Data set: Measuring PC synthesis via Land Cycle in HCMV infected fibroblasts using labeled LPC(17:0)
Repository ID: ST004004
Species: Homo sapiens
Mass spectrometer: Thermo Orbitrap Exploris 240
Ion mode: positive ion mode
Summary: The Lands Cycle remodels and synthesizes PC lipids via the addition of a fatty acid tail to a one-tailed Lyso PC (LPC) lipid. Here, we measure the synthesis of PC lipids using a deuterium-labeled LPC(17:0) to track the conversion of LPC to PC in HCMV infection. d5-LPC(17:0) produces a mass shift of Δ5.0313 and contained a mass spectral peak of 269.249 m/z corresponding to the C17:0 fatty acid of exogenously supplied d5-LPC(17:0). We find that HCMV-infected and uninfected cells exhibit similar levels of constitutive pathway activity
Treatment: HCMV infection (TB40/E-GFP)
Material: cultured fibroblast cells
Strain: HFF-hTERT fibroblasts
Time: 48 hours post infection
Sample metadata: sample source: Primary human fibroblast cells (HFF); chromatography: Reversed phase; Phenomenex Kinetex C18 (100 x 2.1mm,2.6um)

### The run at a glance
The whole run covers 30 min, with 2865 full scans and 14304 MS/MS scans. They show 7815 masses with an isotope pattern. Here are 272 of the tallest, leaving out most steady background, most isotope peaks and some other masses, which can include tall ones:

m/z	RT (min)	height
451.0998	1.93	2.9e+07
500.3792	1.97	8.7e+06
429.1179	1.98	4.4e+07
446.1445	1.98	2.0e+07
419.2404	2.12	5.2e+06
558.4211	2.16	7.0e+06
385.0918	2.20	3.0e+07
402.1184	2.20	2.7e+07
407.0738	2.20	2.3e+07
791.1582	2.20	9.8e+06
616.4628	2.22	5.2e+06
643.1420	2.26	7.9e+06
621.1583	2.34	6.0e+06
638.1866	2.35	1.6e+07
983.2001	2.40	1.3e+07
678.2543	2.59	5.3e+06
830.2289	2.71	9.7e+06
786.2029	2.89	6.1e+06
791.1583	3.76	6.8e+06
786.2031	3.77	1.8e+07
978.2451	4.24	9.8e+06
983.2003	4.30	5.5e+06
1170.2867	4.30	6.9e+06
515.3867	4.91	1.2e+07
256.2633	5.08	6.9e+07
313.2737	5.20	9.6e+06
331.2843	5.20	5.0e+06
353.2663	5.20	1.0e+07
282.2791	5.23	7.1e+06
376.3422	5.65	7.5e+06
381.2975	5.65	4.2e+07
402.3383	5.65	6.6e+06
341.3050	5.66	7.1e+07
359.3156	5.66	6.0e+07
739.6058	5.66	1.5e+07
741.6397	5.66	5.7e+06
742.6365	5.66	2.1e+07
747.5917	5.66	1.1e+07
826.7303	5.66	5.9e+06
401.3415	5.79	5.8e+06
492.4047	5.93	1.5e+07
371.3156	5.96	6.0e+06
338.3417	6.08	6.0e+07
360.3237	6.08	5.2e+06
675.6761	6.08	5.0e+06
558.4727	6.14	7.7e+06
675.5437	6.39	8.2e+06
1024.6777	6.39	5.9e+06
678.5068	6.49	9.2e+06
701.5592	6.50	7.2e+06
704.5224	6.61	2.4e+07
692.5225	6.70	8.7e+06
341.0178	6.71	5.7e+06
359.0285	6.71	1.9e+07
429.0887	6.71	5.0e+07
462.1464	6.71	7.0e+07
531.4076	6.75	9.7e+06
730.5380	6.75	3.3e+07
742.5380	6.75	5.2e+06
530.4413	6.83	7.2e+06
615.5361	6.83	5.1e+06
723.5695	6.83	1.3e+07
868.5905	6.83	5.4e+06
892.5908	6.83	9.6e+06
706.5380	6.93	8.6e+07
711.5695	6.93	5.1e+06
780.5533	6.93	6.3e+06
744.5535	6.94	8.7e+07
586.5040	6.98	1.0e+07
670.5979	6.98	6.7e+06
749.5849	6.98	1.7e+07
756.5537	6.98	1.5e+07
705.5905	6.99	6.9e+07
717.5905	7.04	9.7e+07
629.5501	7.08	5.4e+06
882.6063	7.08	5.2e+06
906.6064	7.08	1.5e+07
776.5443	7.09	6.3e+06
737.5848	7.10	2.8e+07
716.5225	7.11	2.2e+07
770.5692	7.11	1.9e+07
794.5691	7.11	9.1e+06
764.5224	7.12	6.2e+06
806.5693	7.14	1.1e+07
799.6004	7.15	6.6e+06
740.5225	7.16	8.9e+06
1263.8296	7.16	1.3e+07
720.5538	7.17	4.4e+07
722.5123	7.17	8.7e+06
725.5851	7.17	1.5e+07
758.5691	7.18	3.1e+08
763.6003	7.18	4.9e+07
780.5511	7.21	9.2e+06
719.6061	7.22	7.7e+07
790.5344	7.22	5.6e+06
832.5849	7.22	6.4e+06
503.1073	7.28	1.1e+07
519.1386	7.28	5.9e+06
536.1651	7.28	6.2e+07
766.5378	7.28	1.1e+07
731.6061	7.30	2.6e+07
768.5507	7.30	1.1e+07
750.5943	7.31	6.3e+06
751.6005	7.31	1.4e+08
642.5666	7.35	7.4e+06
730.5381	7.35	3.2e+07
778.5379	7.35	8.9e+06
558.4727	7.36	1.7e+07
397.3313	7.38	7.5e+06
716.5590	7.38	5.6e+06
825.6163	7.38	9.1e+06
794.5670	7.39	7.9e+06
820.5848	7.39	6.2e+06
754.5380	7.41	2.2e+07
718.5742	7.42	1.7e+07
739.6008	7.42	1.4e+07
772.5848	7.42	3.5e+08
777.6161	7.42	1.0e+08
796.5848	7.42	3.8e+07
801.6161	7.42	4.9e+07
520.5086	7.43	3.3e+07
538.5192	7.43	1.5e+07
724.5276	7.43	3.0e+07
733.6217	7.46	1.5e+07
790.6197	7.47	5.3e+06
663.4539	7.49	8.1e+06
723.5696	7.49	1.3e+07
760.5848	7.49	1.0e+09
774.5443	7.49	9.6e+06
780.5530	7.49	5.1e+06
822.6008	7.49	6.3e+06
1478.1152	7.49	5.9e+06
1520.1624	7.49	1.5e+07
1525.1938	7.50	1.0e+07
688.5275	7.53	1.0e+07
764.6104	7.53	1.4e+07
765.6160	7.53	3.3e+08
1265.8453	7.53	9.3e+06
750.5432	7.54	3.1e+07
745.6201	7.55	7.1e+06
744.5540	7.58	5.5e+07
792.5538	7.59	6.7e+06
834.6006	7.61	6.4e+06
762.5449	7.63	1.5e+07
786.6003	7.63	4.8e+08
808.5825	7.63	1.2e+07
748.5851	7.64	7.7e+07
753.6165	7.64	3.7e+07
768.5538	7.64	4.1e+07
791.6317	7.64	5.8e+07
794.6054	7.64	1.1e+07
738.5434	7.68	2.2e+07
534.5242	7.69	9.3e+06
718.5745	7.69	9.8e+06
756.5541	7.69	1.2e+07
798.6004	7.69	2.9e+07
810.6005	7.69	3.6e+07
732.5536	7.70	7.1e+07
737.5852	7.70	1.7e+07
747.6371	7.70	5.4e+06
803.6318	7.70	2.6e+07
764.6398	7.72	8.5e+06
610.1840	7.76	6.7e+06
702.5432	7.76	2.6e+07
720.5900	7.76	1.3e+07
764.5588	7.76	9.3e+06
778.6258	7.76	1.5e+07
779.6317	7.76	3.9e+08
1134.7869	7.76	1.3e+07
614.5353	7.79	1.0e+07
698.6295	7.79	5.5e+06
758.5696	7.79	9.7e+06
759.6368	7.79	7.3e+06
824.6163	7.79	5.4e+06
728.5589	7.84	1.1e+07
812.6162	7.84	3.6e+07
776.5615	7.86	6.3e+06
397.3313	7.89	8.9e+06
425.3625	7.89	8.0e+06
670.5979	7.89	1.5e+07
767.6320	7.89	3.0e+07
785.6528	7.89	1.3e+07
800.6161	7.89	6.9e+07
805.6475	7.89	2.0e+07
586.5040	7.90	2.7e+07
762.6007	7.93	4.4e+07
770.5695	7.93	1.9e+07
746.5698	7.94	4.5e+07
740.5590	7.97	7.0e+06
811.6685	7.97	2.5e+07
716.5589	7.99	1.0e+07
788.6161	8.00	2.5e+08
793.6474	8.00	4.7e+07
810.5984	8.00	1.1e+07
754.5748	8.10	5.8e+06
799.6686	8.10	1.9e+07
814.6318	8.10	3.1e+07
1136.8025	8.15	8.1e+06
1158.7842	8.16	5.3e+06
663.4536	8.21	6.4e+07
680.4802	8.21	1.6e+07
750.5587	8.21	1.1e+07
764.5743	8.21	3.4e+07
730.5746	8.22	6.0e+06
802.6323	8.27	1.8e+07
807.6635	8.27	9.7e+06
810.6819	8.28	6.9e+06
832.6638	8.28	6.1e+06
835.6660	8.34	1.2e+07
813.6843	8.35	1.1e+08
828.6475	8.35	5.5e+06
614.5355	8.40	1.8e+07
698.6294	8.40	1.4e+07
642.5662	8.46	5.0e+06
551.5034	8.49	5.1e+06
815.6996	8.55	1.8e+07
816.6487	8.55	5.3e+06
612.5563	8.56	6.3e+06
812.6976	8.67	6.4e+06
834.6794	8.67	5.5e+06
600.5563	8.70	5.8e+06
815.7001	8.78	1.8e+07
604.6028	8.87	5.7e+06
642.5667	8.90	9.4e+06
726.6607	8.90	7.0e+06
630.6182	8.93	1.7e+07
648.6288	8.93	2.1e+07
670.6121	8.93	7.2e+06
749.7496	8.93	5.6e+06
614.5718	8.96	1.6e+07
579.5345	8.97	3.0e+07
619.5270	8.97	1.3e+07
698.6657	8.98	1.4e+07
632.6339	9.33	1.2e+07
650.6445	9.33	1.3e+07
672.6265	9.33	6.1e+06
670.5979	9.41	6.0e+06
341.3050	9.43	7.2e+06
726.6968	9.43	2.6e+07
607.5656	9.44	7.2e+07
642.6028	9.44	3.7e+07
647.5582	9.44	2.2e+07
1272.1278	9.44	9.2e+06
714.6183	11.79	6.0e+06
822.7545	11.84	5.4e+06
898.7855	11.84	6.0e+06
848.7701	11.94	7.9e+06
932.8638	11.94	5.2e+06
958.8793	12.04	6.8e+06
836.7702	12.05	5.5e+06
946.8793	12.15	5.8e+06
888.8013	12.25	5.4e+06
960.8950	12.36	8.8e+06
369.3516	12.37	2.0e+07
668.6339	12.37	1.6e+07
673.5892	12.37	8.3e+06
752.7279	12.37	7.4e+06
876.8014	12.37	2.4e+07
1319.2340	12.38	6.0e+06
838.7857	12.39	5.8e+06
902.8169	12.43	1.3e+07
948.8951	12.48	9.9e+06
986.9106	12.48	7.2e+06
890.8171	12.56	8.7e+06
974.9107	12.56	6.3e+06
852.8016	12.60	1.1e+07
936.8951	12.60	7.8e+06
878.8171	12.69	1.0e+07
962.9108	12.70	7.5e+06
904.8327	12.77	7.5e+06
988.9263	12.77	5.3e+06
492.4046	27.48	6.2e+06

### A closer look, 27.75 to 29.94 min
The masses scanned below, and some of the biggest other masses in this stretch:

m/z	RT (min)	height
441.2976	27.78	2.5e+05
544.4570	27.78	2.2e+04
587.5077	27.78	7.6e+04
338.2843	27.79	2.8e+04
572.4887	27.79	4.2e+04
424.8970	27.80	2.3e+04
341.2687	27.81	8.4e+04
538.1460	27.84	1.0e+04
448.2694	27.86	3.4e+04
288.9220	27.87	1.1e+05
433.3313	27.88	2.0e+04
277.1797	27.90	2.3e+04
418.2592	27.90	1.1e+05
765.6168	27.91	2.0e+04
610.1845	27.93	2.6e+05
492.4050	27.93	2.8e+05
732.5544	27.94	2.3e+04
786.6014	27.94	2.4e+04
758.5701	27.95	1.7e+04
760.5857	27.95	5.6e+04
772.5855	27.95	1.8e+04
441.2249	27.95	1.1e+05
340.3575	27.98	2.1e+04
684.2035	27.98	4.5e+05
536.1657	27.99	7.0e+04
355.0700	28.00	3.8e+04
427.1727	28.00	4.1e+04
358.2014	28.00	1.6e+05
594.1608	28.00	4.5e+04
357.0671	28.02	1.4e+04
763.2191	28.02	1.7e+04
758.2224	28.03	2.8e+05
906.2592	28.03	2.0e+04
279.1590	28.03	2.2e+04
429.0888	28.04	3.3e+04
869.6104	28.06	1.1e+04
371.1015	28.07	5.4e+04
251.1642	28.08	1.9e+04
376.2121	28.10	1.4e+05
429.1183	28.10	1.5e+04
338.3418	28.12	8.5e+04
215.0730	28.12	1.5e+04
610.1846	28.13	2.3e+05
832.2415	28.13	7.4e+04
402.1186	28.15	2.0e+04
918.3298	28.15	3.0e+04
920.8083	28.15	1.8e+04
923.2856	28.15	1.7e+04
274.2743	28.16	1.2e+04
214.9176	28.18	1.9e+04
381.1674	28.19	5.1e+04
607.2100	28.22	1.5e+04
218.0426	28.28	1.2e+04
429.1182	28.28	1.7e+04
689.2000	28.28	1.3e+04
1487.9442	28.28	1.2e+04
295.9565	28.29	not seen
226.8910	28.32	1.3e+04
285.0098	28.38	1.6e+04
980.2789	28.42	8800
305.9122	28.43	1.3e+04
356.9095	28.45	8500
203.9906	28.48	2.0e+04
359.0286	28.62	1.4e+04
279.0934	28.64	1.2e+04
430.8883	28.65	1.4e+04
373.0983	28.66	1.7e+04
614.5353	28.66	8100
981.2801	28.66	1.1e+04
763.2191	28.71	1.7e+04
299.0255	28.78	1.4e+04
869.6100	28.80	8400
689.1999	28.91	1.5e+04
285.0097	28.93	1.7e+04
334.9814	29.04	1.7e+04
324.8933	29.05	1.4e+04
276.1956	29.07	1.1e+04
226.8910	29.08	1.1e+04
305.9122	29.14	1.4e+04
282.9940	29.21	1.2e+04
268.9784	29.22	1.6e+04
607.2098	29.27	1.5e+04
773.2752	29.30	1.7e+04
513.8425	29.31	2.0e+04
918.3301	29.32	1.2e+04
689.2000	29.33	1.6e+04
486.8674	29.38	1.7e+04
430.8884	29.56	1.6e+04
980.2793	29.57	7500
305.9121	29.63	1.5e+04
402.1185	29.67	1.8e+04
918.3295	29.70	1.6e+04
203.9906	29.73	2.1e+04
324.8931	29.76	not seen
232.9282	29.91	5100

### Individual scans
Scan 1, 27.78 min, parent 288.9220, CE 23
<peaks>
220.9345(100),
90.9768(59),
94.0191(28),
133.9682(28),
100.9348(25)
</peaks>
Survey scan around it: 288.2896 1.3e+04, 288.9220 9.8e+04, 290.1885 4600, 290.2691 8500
Likely inorganic or metal-containing ion.

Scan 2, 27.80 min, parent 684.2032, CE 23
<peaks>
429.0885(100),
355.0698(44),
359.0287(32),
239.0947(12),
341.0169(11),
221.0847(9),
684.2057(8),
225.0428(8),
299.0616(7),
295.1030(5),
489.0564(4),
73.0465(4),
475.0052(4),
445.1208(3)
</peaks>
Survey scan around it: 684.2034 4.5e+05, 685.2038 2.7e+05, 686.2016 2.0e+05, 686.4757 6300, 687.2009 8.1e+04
Likely siloxane background ion.

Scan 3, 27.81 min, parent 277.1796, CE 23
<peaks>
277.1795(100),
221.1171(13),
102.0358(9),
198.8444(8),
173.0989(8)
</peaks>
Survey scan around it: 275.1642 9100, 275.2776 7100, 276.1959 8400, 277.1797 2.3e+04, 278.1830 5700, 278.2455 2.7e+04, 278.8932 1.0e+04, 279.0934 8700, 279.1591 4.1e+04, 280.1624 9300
Ion formula probably C17H25O3+.

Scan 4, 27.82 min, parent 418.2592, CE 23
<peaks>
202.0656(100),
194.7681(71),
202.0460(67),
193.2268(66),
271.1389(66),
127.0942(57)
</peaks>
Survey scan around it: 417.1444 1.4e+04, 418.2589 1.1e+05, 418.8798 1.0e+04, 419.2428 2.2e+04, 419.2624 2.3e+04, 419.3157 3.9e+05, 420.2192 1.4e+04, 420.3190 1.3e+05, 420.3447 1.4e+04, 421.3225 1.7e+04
Ion formula probably C24H36NO5+. This scan alone may not settle the call. Much of the strong signal is not assigned to this ion.

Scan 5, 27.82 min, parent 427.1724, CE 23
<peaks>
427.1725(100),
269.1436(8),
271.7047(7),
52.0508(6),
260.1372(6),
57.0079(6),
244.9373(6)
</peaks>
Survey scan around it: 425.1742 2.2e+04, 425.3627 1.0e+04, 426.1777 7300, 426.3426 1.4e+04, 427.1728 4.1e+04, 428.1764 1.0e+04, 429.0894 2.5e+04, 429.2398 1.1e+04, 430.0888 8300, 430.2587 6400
Ion formula probably C22H28NaO7+. This ion alone may not settle the call.

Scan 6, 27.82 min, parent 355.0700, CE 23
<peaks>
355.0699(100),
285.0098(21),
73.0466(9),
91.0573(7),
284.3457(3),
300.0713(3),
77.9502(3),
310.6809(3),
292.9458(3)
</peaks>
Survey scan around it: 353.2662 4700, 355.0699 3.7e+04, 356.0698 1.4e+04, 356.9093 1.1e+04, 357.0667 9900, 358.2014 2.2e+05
Likely siloxane background ion.

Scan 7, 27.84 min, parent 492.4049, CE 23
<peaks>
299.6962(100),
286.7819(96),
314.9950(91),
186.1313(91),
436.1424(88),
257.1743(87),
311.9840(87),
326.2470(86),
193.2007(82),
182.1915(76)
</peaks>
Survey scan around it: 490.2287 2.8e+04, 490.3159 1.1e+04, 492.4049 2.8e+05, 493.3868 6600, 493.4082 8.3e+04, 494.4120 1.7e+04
Ion formula probably C30H54NO4+. This scan alone may not settle the call. Much of the strong signal is not assigned to this ion.

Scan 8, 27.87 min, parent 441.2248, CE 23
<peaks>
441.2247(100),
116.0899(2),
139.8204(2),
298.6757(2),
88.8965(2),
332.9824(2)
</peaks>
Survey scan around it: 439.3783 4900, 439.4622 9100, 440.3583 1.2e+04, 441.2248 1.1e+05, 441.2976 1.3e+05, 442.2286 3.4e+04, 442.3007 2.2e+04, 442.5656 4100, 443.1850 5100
Ion formula probably C24H34NaO6+. This ion alone may not settle the call. The spectrum may be mixed.

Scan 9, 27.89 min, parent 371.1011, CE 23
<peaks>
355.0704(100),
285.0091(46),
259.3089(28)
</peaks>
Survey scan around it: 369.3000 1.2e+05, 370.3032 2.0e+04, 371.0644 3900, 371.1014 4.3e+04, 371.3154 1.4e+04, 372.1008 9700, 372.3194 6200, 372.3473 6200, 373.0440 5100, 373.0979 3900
Likely siloxane background ion. This scan alone may not settle the call.

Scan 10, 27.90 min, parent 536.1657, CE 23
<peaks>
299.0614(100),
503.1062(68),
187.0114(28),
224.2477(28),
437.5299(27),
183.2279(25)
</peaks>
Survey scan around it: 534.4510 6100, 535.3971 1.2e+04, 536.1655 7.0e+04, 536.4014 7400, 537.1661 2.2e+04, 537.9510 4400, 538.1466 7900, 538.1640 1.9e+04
Likely siloxane background ion. This scan alone may not settle the call.

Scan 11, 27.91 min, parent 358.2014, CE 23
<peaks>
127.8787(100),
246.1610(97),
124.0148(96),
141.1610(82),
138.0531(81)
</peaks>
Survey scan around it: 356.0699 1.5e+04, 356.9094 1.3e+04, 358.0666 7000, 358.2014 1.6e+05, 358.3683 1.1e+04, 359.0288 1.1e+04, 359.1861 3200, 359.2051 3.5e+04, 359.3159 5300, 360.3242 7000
Ion formula probably C21H28NO4+.

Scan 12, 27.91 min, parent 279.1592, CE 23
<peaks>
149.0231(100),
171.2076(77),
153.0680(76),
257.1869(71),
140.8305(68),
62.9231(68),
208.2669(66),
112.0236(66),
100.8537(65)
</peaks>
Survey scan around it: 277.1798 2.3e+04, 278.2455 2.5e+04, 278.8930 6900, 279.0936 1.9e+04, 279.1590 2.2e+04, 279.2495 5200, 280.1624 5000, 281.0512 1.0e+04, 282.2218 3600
Ion formula probably C16H23O4+. Much of the strong signal is not assigned to this ion. The spectrum may be mixed.

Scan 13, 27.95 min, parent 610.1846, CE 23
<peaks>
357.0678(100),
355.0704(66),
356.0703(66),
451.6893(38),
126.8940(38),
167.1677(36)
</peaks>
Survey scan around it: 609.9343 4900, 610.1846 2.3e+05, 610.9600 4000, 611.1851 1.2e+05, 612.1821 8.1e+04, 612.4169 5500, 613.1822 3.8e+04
Likely siloxane background ion. This scan alone may not settle the call.

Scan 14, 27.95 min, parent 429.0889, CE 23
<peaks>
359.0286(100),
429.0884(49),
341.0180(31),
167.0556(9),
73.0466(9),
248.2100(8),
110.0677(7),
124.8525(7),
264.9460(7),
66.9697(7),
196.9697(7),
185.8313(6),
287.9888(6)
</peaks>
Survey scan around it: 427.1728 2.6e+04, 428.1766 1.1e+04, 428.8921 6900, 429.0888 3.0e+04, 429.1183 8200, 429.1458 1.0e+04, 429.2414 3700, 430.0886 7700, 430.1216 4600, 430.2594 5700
Likely siloxane background ion.

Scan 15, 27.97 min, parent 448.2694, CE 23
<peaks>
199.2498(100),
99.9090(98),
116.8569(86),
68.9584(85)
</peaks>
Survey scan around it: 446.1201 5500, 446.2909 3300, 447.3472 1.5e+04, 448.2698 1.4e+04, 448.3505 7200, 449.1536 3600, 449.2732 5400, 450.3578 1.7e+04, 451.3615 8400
Ion formula probably C25H38NO6+. Much of the strong signal is not assigned to this ion.

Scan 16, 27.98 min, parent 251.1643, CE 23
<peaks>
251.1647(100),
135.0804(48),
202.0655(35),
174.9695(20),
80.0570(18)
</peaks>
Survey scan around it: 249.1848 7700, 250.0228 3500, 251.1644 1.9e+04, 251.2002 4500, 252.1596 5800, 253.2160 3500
Ion formula probably C15H23O3+.

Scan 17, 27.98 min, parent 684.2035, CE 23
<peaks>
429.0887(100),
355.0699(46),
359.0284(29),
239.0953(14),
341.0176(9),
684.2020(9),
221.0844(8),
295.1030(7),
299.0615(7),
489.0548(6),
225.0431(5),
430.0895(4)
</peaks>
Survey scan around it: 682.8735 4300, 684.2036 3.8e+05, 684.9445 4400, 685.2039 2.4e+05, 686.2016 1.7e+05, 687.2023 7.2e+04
Likely siloxane background ion.

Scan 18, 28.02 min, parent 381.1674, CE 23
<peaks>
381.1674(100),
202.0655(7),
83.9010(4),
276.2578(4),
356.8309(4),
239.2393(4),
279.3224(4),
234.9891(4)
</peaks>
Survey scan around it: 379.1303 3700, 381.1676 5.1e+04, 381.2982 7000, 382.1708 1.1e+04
Ion formula probably C21H26NaO5+. This ion alone may not settle the call.

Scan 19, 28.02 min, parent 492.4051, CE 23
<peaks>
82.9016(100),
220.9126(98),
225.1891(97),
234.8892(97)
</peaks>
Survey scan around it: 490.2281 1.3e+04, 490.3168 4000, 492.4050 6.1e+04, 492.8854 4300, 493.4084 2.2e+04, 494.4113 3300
Ion formula probably C30H54NO4+. This scan alone may not settle the call. Much of the strong signal is not assigned to this ion.

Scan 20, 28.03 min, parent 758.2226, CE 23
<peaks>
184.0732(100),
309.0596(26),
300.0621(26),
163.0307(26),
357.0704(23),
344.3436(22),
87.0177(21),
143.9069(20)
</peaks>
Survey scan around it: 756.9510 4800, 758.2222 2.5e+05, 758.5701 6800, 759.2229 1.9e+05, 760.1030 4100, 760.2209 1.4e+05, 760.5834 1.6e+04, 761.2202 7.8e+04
Likely siloxane background ion. This scan alone may not settle the call.

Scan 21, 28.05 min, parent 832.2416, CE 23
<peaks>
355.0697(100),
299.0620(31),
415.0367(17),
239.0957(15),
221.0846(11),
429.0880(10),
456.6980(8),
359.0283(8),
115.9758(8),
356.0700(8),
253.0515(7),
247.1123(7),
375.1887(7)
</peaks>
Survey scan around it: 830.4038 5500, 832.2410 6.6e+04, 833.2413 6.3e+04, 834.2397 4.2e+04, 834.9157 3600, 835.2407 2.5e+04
Likely siloxane background ion.

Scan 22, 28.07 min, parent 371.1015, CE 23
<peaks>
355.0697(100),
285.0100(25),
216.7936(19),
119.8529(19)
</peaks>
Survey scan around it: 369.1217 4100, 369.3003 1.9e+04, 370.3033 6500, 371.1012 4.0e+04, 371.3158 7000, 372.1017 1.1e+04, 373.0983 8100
Likely siloxane background ion. This scan alone may not settle the call.

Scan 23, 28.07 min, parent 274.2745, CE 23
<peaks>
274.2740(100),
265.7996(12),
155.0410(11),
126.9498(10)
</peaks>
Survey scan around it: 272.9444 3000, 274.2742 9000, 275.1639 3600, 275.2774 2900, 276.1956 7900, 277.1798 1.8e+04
Ion formula probably C16H36NO2+. This scan alone may not settle the call.

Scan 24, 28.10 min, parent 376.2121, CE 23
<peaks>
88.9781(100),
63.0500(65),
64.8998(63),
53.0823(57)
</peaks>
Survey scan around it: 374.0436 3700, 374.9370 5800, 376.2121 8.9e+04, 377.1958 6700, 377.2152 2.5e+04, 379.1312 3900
Ion formula probably C21H30NO5+. This scan alone may not settle the call. Much of the strong signal is not assigned to this ion.

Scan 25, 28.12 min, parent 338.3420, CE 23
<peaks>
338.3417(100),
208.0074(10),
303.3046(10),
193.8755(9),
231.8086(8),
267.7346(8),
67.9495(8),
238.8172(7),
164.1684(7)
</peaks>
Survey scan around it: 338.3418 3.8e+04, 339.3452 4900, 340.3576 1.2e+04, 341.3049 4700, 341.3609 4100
Composition C22H44NO+; not identified further. This scan alone may not settle the call.

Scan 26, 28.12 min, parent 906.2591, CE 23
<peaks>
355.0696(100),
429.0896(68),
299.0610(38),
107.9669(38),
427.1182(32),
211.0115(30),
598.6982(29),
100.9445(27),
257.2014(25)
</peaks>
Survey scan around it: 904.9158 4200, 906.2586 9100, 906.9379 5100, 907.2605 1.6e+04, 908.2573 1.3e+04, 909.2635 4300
Likely siloxane background ion. This scan alone may not settle the call.

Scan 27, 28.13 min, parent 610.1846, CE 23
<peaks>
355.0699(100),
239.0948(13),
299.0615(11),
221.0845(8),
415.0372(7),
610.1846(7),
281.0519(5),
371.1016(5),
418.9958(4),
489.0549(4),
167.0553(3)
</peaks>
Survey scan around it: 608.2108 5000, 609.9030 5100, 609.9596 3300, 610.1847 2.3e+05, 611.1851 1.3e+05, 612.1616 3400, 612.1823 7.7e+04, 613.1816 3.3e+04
Likely siloxane background ion.

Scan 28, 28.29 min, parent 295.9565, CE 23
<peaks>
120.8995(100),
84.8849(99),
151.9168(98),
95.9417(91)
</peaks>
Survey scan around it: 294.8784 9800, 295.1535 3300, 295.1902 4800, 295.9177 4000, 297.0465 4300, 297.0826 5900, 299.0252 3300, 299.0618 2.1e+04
Likely inorganic or metal-containing ion.

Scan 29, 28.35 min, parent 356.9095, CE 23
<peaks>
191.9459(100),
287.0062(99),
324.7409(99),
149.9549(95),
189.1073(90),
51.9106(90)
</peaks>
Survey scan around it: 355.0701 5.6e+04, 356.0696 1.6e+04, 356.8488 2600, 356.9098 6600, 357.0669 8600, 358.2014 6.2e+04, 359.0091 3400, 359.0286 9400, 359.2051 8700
Likely inorganic or metal-containing ion. The spectrum may be mixed.

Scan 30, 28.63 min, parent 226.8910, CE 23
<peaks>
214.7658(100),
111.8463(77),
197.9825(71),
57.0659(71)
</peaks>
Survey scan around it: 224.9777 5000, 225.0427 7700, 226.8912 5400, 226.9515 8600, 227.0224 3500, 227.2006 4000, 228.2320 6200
Likely inorganic or metal-containing ion. The spectrum may be mixed.

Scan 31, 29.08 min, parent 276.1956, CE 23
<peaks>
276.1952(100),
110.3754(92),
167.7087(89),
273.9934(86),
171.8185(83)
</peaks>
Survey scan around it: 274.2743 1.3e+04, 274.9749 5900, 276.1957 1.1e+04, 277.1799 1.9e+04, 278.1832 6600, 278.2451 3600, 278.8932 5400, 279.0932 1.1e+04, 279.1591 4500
Ion formula probably C17H26NO2+. This scan alone may not settle the call. Much of the strong signal is not assigned to this ion.

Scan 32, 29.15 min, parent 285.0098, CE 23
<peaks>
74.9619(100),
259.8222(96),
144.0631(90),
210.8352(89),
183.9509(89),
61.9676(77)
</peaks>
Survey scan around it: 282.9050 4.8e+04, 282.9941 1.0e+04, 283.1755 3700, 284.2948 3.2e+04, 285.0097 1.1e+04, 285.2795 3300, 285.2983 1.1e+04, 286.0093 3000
Likely inorganic or metal-containing ion. The spectrum may be mixed.

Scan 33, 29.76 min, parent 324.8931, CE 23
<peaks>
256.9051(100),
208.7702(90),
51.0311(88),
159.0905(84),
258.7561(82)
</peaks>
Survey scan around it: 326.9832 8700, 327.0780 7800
Likely inorganic or metal-containing ion.

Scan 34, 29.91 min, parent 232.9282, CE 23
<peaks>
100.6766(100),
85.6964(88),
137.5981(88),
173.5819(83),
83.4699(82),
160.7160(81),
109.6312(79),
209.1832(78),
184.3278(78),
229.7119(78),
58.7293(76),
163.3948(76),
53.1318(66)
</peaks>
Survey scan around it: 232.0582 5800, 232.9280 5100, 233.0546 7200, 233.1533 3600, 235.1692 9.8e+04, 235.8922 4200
Ion formula probably C5H3ClNaO5S+. This ion alone may not settle the call. Much of the strong signal is not assigned to this ion. The spectrum may be mixed.

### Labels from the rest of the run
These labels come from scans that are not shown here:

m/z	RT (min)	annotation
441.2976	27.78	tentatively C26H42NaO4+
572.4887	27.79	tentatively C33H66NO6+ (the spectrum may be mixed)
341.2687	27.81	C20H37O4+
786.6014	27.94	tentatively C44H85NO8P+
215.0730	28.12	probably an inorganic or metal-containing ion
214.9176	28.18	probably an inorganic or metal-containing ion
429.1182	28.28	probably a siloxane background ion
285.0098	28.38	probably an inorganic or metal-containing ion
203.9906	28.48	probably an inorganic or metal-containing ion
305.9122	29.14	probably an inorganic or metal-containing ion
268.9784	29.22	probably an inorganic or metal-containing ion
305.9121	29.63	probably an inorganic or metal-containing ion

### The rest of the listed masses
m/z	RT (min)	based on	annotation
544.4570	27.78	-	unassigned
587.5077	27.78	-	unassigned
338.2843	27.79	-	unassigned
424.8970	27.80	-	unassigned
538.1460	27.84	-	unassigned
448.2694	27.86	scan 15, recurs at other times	tentatively C25H38NO6+ (the spectrum may be mixed) (perhaps background, or a peak's tail)
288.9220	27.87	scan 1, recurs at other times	probably an inorganic or metal-containing ion (perhaps background, or a peak's tail)
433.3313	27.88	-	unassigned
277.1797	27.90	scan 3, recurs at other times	tentatively C17H25O3+ (perhaps background, or a peak's tail)
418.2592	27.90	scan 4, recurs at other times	tentatively C24H36NO5+ (the spectrum may be mixed) (perhaps background, or a peak's tail)
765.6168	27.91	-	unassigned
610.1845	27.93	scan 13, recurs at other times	probably a siloxane background ion (perhaps background, or a peak's tail)
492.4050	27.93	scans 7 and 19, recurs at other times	tentatively C30H54NO4+ (the spectrum may be mixed) (perhaps background, or a peak's tail)
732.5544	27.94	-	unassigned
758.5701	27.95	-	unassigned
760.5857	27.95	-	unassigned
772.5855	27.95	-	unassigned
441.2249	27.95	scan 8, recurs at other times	tentatively C24H34NaO6+ (the spectrum may be mixed) (perhaps background, or a peak's tail)
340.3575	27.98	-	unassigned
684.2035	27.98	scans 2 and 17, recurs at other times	probably a siloxane background ion (perhaps background, or a peak's tail)
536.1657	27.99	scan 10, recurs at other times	probably a siloxane background ion (perhaps background, or a peak's tail)
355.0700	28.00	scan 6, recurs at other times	probably a siloxane background ion (perhaps background, or a peak's tail)
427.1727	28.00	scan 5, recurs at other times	tentatively C22H28NaO7+ (perhaps background, or a peak's tail)
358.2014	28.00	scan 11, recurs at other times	tentatively C21H28NO4+ (perhaps background, or a peak's tail)
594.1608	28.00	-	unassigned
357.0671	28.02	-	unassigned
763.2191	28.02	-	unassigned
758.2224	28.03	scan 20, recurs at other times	probably a siloxane background ion (perhaps background, or a peak's tail)
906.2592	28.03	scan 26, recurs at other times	probably a siloxane background ion (perhaps background, or a peak's tail)
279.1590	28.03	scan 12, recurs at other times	tentatively C16H23O4+ (the spectrum may be mixed) (perhaps background, or a peak's tail)
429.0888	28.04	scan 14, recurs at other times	probably a siloxane background ion (perhaps background, or a peak's tail)
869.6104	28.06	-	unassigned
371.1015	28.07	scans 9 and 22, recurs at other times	probably a siloxane background ion (perhaps background, or a peak's tail)
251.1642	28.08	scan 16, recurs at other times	tentatively C15H23O3+ (perhaps background, or a peak's tail)
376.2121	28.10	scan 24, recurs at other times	tentatively C21H30NO5+ (the spectrum may be mixed) (perhaps background, or a peak's tail)
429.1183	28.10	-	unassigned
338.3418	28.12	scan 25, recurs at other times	probably C22H44NO+ (perhaps background, or a peak's tail)
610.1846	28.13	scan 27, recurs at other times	probably a siloxane background ion (perhaps background, or a peak's tail)
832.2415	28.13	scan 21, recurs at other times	probably a siloxane background ion (perhaps background, or a peak's tail)
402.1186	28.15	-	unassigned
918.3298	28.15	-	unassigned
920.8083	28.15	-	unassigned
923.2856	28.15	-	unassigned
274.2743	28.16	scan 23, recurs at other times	tentatively C16H36NO2+ (perhaps background, or a peak's tail)
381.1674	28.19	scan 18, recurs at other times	tentatively C21H26NaO5+ (perhaps background, or a peak's tail)
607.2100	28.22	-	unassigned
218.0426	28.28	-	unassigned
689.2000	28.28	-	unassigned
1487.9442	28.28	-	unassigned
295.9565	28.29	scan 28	probably an inorganic or metal-containing ion (not in the survey scan, so doubtful)
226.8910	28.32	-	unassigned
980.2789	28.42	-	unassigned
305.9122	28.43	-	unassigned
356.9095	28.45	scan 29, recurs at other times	probably an inorganic or metal-containing ion (perhaps background, or a peak's tail)
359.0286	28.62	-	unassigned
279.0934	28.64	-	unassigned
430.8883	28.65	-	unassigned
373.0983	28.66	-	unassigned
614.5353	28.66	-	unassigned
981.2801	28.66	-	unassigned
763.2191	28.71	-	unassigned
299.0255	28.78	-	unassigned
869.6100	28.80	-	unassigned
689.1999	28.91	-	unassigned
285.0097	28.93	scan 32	probably an inorganic or metal-containing ion
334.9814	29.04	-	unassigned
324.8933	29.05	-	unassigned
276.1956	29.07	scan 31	tentatively C17H26NO2+ (the spectrum may be mixed)
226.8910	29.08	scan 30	probably an inorganic or metal-containing ion
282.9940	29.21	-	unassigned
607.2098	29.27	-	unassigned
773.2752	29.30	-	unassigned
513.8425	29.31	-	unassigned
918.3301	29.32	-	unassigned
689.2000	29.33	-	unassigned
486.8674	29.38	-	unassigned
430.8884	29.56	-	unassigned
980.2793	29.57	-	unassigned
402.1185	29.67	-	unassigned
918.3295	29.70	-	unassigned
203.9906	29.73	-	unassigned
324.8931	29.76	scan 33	probably an inorganic or metal-containing ion (not in the survey scan, so doubtful)
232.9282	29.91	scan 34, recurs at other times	tentatively C5H3ClNaO5S+ (the spectrum may be mixed) (perhaps background, or a peak's tail)